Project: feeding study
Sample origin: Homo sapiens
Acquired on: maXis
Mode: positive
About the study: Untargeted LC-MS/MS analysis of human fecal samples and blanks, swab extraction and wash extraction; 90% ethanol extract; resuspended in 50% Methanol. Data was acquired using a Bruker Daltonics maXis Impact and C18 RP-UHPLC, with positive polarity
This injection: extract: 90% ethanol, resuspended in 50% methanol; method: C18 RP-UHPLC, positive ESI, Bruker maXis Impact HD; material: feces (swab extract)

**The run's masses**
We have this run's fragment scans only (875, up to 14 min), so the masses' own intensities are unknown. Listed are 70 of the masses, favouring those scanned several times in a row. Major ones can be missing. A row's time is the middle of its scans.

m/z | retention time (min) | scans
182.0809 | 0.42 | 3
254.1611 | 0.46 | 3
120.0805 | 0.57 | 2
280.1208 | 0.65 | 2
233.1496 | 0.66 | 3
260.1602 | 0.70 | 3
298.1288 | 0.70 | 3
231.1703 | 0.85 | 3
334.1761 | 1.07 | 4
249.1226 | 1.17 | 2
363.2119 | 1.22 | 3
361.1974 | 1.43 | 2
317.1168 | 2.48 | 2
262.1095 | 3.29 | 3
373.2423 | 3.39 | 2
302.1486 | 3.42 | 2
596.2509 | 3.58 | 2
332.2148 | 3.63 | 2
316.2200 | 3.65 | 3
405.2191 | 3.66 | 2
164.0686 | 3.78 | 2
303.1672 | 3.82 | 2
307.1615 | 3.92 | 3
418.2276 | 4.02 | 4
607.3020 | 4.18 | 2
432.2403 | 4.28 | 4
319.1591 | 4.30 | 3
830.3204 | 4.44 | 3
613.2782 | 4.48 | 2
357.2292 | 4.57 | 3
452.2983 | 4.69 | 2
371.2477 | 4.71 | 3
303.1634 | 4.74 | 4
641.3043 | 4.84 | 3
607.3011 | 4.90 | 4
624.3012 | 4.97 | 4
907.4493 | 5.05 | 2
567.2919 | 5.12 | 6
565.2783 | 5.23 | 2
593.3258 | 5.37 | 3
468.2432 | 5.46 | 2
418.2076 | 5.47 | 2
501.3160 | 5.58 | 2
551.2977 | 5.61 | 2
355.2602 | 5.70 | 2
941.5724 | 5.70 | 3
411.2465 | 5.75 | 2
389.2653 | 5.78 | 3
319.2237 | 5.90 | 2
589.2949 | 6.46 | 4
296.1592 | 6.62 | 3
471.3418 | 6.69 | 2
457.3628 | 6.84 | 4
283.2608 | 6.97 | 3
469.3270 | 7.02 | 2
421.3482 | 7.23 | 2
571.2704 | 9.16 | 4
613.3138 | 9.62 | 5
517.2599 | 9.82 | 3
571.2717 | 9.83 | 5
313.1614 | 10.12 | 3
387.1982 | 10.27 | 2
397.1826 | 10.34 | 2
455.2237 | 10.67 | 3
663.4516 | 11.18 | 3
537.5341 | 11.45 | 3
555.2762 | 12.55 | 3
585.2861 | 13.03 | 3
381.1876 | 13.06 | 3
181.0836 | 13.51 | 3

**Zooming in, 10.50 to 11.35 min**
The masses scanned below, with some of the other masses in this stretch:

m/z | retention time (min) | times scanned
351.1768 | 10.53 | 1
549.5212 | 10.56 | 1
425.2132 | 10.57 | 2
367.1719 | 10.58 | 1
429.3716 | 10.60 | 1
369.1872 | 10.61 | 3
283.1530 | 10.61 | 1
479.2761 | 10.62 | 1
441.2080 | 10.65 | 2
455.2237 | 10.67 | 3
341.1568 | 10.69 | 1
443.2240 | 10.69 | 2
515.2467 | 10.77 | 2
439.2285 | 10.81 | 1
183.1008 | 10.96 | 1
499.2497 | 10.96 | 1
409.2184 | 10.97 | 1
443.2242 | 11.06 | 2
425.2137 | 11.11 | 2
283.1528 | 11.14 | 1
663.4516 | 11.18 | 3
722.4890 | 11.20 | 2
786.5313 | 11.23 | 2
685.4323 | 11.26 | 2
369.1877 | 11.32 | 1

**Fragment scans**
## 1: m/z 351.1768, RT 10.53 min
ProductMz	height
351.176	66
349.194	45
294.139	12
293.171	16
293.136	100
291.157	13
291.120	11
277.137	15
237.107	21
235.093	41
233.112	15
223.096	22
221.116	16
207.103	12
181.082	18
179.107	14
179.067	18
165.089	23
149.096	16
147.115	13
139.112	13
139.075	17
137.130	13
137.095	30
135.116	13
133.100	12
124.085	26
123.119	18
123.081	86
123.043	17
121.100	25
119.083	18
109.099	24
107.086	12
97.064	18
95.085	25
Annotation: Ion formula probably C17H28NaO6+. Estimated probability 0.72.
Assigned peaks:
  95.085 C7H11+
  97.064 C6H9O+
  107.086 C8H11+
  121.100 C9H13+
  133.100 C10H13+
  135.116 C10H15+
  137.095 C9H13O+
  139.075 C8H11O2+
  139.112 C9H15O+
  147.115 C11H15+
  149.096 C10H13O+
  179.067 C8H12NaO3+
  179.107 C11H15O2+
  181.082 C8H14NaO3+
  223.096 C12H15O4+
  233.112 C12H18NaO3+
  235.093 C11H16NaO4+
  237.107 C11H18NaO4+
  277.137 C14H22NaO4+ (loss of C3H6O2)
  291.120 C14H20NaO5+ (loss of C3H8O)
  351.176 precursor

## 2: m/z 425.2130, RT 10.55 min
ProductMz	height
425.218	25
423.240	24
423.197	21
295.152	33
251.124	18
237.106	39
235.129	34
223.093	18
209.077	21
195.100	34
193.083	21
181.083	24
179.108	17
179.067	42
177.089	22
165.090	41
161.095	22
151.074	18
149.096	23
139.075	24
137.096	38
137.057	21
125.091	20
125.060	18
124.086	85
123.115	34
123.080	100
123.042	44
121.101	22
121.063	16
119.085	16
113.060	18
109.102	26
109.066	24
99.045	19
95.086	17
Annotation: Ion C20H34NaO8+, likely [M+Na]+ of C20H34O8; structure open. This scan alone may not settle the call. Estimated probability 0.75.
Assigned peaks:
  95.086 C7H11+
  99.045 C5H7O2+
  109.066 C7H9O+
  109.102 C8H13+
  113.060 C6H9O2+
  119.085 C9H11+
  121.101 C9H13+
  125.060 C7H9O2+
  137.057 C6H10NaO2+
  137.096 C9H13O+
  139.075 C8H11O2+
  149.096 C10H13O+
  151.074 C9H11O2+
  161.095 C11H13O+
  165.090 C10H13O2+
  195.100 C11H15O3+
  209.077 C9H14NaO4+
  237.106 C11H18NaO4+

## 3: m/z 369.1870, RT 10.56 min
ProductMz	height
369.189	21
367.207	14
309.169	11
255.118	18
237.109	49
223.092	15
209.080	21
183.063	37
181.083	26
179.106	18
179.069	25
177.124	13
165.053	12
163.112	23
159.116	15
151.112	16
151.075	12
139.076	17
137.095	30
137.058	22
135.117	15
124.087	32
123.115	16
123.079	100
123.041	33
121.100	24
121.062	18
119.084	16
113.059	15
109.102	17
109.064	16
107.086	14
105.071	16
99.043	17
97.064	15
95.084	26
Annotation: Ion C17H30NaO7+, likely [M+Na]+ of C17H30O7; structure open. This scan alone may not settle the call. Estimated probability 0.70.
Assigned peaks:
  97.064 C6H9O+
  105.071 C8H9+
  107.086 C8H11+
  109.064 C7H9O+
  109.102 C8H13+
  113.059 C6H9O2+
  121.062 C6H10NaO+
  121.100 C9H13+
  123.041 C5H8NaO2+
  135.117 C10H15+
  137.058 C8H9O2+
  137.095 C9H13O+
  139.076 C8H11O2+
  151.075 C9H11O2+
  151.112 C10H15O+
  159.116 C12H15+
  163.112 C11H15O+
  165.053 C9H9O3+
  179.069 C10H11O3+
  179.106 C11H15O2+
  223.092 C10H16NaO4+
  237.109 C11H18NaO4+
  309.169 C17H25O5+
  369.189 precursor

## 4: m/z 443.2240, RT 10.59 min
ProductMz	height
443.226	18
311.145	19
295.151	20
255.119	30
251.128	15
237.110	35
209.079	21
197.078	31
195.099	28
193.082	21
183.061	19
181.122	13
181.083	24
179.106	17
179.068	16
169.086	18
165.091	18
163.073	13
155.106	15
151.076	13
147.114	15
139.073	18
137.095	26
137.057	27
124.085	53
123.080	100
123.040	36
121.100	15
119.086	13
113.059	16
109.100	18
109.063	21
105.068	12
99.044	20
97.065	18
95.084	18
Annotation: Ion formula probably C20H36NaO9+. This scan alone may not settle the call. Estimated probability 0.72.
Assigned peaks:
  97.065 C6H9O+
  99.044 C5H7O2+
  109.100 C8H13+
  113.059 C6H9O2+
  119.086 C9H11+
  121.100 C9H13+
  123.040 C5H8NaO2+
  137.095 C9H13O+
  151.076 C9H11O2+
  155.106 C9H15O2+
  165.091 C10H13O2+
  169.086 C9H13O3+
  179.106 C11H15O2+
  181.122 C11H17O2+
  183.061 C7H12NaO4+
  193.082 C9H14NaO3+
  295.151 C14H24NaO5+
  311.145 C14H24NaO6+
  443.226 precursor

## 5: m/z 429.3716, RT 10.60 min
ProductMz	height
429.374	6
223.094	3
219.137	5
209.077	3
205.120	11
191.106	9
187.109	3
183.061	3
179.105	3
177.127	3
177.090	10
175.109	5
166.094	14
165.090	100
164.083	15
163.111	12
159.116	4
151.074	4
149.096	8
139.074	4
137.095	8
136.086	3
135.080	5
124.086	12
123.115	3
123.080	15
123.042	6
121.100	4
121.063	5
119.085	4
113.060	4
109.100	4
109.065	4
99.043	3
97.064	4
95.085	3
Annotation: Ion formula probably C29H49O2+. Estimated probability 0.84. Likely class: Prenol lipids.
Assigned peaks:
  97.064 C6H9O+
  121.063 C8H9O+
  123.042 C7H7O2+
  135.080 C9H11O+
  137.095 C9H13O+
  149.096 C10H13O+
  151.074 C9H11O2+
  159.116 C12H15+
  163.111 C11H15O+
  165.090 C10H13O2+
  175.109 C12H15O+
  177.090 C11H13O2+
  191.106 C12H15O2+
  205.120 C13H17O2+
  219.137 C14H19O2+
  429.374 precursor

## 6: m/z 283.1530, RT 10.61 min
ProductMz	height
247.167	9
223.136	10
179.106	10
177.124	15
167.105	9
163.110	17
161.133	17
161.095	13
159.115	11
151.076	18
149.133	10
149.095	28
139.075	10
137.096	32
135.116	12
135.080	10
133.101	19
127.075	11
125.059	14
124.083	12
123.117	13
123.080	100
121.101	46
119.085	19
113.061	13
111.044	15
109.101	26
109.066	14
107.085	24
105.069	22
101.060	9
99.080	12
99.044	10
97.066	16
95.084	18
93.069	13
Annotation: Likely artemisinin, CC1CCC2C(C)C(=O)OC3OC4(C)CCC1C32OO4 (C15H22O5, [M+H]+). Estimated probability 0.71.
Ranked candidates for C15H22O5 [M+H]+:
  artemisinin, CC1CCC2C(C)C(=O)OC3OC4(C)CCC1C32OO4 (0.71)
  CC1CCC2CC(=O)OC3(C)OC4(C)CCC1C23OO4 (0.05)
  CC1CCC23OOC(C)(O2)C2OC3(C1)C(C)C(=O)C2C (0.04)
  CC1COC2OC3(C)CCC4C(C)C(=O)CC1C24OO3 (0.03)
  none of these (0.17)
Assigned peaks:
  93.069 C7H9+
  95.084 C7H11+
  99.044 C5H7O2+
  99.080 C6H11O+
  101.060 C5H9O2+
  105.069 C8H9+
  107.085 C8H11+
  109.101 C8H13+
  111.044 C6H7O2+
  113.061 C6H9O2+
  119.085 C9H11+
  121.101 C9H13+
  123.117 C9H15+
  125.059 C7H9O2+
  127.075 C7H11O2+
  133.101 C10H13+
  135.080 C9H11O+
  135.116 C10H15+
  137.096 C9H13O+
  139.075 C8H11O2+
  149.095 C10H13O+
  149.133 C11H17+
  159.115 C12H15+
  161.095 C11H13O+
  161.133 C12H17+
  163.110 C11H15O+
  167.105 C10H15O2+
  177.124 C12H17O+
  179.106 C11H15O2+

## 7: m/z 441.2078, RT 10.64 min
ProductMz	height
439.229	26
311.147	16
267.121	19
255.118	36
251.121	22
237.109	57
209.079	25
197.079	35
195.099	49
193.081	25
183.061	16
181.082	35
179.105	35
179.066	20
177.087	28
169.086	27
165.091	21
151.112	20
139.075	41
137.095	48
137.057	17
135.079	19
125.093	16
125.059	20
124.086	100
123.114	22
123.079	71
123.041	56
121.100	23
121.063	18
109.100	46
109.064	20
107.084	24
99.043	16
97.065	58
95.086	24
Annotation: Ion formula probably C20H34NaO9+. This scan alone may not settle the call. Estimated probability 0.55.
Assigned peaks:
  95.086 C7H11+
  97.065 C6H9O+
  99.043 C5H7O2+
  109.064 C7H9O+
  121.063 C8H9O+
  125.059 C7H9O2+
  125.093 C6H14NaO+
  135.079 C9H11O+
  137.057 C6H10NaO2+
  137.095 C9H13O+
  139.075 C8H11O2+
  151.112 C10H15O+
  165.091 C10H13O2+
  169.086 C9H13O3+
  177.087 C9H14NaO2+
  179.066 C8H12NaO3+
  179.105 C11H15O2+
  181.082 C8H14NaO3+
  183.061 C7H12NaO4+
  193.081 C9H14NaO3+
  251.121 C12H20NaO4+

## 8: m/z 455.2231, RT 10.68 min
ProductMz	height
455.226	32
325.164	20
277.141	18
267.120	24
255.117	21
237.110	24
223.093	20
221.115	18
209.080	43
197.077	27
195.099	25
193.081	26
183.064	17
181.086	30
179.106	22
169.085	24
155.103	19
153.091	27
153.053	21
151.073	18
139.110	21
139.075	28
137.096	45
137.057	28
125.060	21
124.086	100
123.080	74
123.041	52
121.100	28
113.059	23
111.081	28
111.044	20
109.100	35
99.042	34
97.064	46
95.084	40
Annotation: Ion C21H36NaO9+, likely [M+Na]+ of C21H36O9; structure open. This scan alone may not settle the call. Estimated probability 0.70.
Assigned peaks:
  95.084 C7H11+
  97.064 C6H9O+
  109.100 C8H13+
  111.044 C6H7O2+
  111.081 C7H11O+
  113.059 C6H9O2+
  125.060 C7H9O2+
  137.057 C6H10NaO2+
  137.096 C9H13O+
  139.075 C8H11O2+
  153.053 C8H9O3+
  153.091 C9H13O2+
  155.103 C7H16NaO2+
  169.085 C9H13O3+
  179.106 C11H15O2+
  181.086 C10H13O3+
  183.064 C9H11O4+
  193.081 C9H14NaO3+
  209.080 C11H13O4+
  255.117 C11H20NaO5+
  277.141 C14H22NaO4+
  325.164 C17H25O6+
  455.226 precursor

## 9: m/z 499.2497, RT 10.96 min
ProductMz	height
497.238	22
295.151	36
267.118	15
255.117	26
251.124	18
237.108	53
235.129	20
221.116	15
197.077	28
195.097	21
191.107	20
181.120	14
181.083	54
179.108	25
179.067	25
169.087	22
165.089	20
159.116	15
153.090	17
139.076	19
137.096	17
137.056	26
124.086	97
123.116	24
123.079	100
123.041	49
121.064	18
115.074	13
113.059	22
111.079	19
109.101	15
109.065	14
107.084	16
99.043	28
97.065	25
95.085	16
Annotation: Ion formula probably C23H40NaO10+. Estimated probability 0.56.
Assigned peaks:
  95.085 C7H11+
  97.065 C6H9O+
  99.043 C5H7O2+
  107.084 C8H11+
  109.065 C7H9O+
  109.101 C8H13+
  113.059 C6H9O2+
  115.074 C6H11O2+
  121.064 C8H9O+
  123.116 C9H15+
  137.056 C6H10NaO2+
  137.096 C9H13O+
  139.076 C8H11O2+
  153.090 C9H13O2+
  159.116 C12H15+
  191.107 C12H15O2+
  195.097 C9H16NaO3+
  197.077 C8H14NaO4+

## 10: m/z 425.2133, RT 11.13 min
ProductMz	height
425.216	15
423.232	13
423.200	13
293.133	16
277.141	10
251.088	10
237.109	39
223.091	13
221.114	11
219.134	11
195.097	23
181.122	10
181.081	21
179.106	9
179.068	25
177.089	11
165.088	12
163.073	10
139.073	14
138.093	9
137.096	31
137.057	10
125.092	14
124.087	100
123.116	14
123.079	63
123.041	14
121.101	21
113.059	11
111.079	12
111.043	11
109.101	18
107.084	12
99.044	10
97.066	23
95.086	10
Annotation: Ion formula probably C20H34NaO8+. This spectrum alone may not be enough to confirm it. Estimated probability 0.63.
Assigned peaks:
  95.086 C7H11+
  97.066 C6H9O+
  99.044 C5H7O2+
  109.101 C8H13+
  111.079 C7H11O+
  113.059 C6H9O2+
  121.101 C9H13+
  123.041 C5H8NaO2+
  123.116 C9H15+
  137.096 C9H13O+
  165.088 C8H14NaO2+
  179.106 C11H15O2+
  181.081 C8H14NaO3+
  181.122 C11H17O2+
  195.097 C9H16NaO3+
  223.091 C10H16NaO4+
  251.088 C11H16NaO5+
  277.141 C14H22NaO4+
  293.133 C14H22NaO5+
  425.216 precursor

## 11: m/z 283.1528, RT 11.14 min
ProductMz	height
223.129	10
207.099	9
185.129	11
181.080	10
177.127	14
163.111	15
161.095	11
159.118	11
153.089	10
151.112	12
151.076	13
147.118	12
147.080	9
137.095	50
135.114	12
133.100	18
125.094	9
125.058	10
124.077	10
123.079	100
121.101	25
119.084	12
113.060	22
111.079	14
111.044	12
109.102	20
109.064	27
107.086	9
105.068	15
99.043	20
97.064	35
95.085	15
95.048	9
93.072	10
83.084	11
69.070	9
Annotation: Likely artemisinin, CC1CCC2C(C)C(=O)OC3OC4(C)CCC1C32OO4 (C15H22O5, [M+H]+). Estimated probability 0.70.
Ranked candidates for C15H22O5 [M+H]+:
  artemisinin, CC1CCC2C(C)C(=O)OC3OC4(C)CCC1C32OO4 (0.70)
  CC1CCC2CC(=O)OC3(C)OC4(C)CCC1C23OO4 (0.05)
  CC1CCC23OOC(C)(O2)C2OC3(C1)C(C)C(=O)C2C (0.04)
  CC1COC2OC3(C)CCC4C(C)C(=O)CC1C24OO3 (0.03)
  none of these (0.18)
Assigned peaks:
  69.070 C5H9+
  83.084 C6H11+
  95.048 C6H7O+
  95.085 C7H11+
  97.064 C6H9O+
  99.043 C5H7O2+
  105.068 C8H9+
  107.086 C8H11+
  109.064 C7H9O+
  109.102 C8H13+
  111.044 C6H7O2+
  111.079 C7H11O+
  113.060 C6H9O2+
  119.084 C9H11+
  121.101 C9H13+
  125.058 C7H9O2+
  125.094 C8H13O+
  133.100 C10H13+
  135.114 C10H15+
  137.095 C9H13O+
  147.080 C10H11O+
  151.112 C10H15O+
  153.089 C9H13O2+
  161.095 C11H13O+
  163.111 C11H15O+
  177.127 C12H17O+
  185.129 C14H17+
  207.099 C12H15O3+ (loss of C3H8O2)
  223.129 C13H19O3+ (loss of C2H4O2)

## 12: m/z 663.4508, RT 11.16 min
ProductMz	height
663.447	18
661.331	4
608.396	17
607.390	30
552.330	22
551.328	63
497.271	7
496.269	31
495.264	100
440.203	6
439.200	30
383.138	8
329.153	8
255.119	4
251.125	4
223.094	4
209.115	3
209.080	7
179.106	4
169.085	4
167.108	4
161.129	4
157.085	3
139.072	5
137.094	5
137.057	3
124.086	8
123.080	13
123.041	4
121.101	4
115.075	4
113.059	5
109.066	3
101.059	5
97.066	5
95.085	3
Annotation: Likely Tris(2,4-di-tert-butylphenyl)phosphate, CC(C)(C)c1ccc(OP(=O)(Oc2ccc(C(C)(C)C)cc2C(C)(C)C)Oc2ccc(C(C)(C)C)cc2C(C)(C)C)c(C(C)(C)C)c1 (C42H63O4P, [M+H]+). Estimated probability 0.81. Likely class: Organic phosphoric acids and derivatives.
Ranked candidates for C42H63O4P [M+H]+:
  Tris(2,4-di-tert-butylphenyl)phosphate, CC(C)(C)c1ccc(OP(=O)(Oc2ccc(C(C)(C)C)cc2C(C)(C)C)Oc2ccc(C(C)(C)C)cc2C(C)(C)C)c(C(C)(C)C)c1 (0.81)
  none of these (0.19)
Assigned peaks:
  97.066 C6H9O+
  137.094 C9H13O+
  383.138 C22H24O4P+
  439.200 C26H32O4P+
  495.264 C30H40O4P+
  551.328 C34H48O4P+
  607.390 C38H56O4P+ (loss of C4H8)
  663.447 precursor

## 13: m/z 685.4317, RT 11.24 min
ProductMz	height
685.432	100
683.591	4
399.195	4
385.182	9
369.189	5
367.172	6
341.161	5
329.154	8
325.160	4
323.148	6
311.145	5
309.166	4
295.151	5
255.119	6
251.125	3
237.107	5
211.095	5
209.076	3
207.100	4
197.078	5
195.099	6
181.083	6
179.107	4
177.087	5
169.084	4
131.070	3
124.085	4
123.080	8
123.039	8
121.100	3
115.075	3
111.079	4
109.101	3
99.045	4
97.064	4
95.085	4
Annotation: Comes out with scan 12, and the two masses fit one molecule, C42H63O4P, as [M+H]+ there and [M+Na]+ here. The ion is then C42H63NaO4P+.

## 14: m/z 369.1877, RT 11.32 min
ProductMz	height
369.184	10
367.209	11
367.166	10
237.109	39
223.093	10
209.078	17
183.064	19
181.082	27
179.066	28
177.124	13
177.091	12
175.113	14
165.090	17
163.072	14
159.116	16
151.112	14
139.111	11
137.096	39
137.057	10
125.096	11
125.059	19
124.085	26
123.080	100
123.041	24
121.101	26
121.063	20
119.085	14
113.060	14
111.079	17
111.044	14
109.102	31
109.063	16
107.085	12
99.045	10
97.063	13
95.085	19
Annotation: Ion formula probably C17H30NaO7+. This scan alone may not settle the call. Estimated probability 0.71.
Assigned peaks:
  95.085 C7H11+
  99.045 C5H7O2+
  107.085 C8H11+
  109.102 C8H13+
  111.044 C6H7O2+
  113.060 C6H9O2+
  119.085 C9H11+
  121.101 C9H13+
  123.041 C5H8NaO2+
  125.059 C7H9O2+
  125.096 C8H13O+
  137.096 C9H13O+
  139.111 C9H15O+
  151.112 C10H15O+
  159.116 C12H15+
  163.072 C8H12NaO2+
  165.090 C10H13O2+
  177.091 C11H13O2+
  179.066 C8H12NaO3+
  181.082 C8H14NaO3+
  183.064 C9H11O4+
  209.078 C9H14NaO4+
  223.093 C10H16NaO4+
  237.109 C11H18NaO4+
  369.184 precursor

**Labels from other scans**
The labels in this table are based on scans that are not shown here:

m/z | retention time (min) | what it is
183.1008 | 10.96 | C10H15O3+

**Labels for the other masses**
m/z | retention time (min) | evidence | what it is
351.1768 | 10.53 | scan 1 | tentatively C17H28NaO6+
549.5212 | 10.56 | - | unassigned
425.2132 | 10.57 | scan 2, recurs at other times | probably C20H34O8 [M+Na]+ (perhaps background, or a peak's tail)
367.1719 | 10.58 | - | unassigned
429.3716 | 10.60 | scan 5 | tentatively C29H49O2+
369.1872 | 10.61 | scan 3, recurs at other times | probably C17H30O7 [M+Na]+ (perhaps background, or a peak's tail)
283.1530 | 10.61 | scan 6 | likely artemisinin, C15H22O5 [M+H]+
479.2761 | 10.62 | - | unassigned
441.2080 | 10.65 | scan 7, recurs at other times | tentatively C20H34NaO9+ (perhaps background, or a peak's tail)
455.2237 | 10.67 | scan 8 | probably C21H36O9 [M+Na]+
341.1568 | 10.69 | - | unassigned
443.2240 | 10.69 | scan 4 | tentatively C20H36NaO9+
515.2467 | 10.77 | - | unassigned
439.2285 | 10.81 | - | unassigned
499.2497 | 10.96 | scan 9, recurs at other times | tentatively C23H40NaO10+ (perhaps background, or a peak's tail)
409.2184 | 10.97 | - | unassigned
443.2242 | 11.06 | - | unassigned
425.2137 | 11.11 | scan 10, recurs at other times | tentatively C20H34NaO8+ (perhaps background, or a peak's tail)
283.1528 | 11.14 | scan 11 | likely artemisinin, C15H22O5 [M+H]+
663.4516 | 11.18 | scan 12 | likely Tris(2,4-di-tert-butylphenyl)phosphate, C42H63O4P [M+H]+, usually a lab contaminant
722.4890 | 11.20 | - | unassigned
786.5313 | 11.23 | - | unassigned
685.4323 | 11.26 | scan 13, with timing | probably [M+Na]+ of the molecule that gives 663.4516 (likely Tris(2,4-di-tert-butylphenyl)phosphate), usually a lab contaminant
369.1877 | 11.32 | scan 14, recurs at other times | tentatively C17H30NaO7+ (perhaps background, or a peak's tail)

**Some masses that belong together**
- At 11.18 min, 2 masses probably come from one molecule, likely Tris(2,4-di-tert-butylphenyl)phosphate (C42H63O4P), usually a lab contaminant: 663.4516 [M+H]+ and 685.4323 [M+Na]+.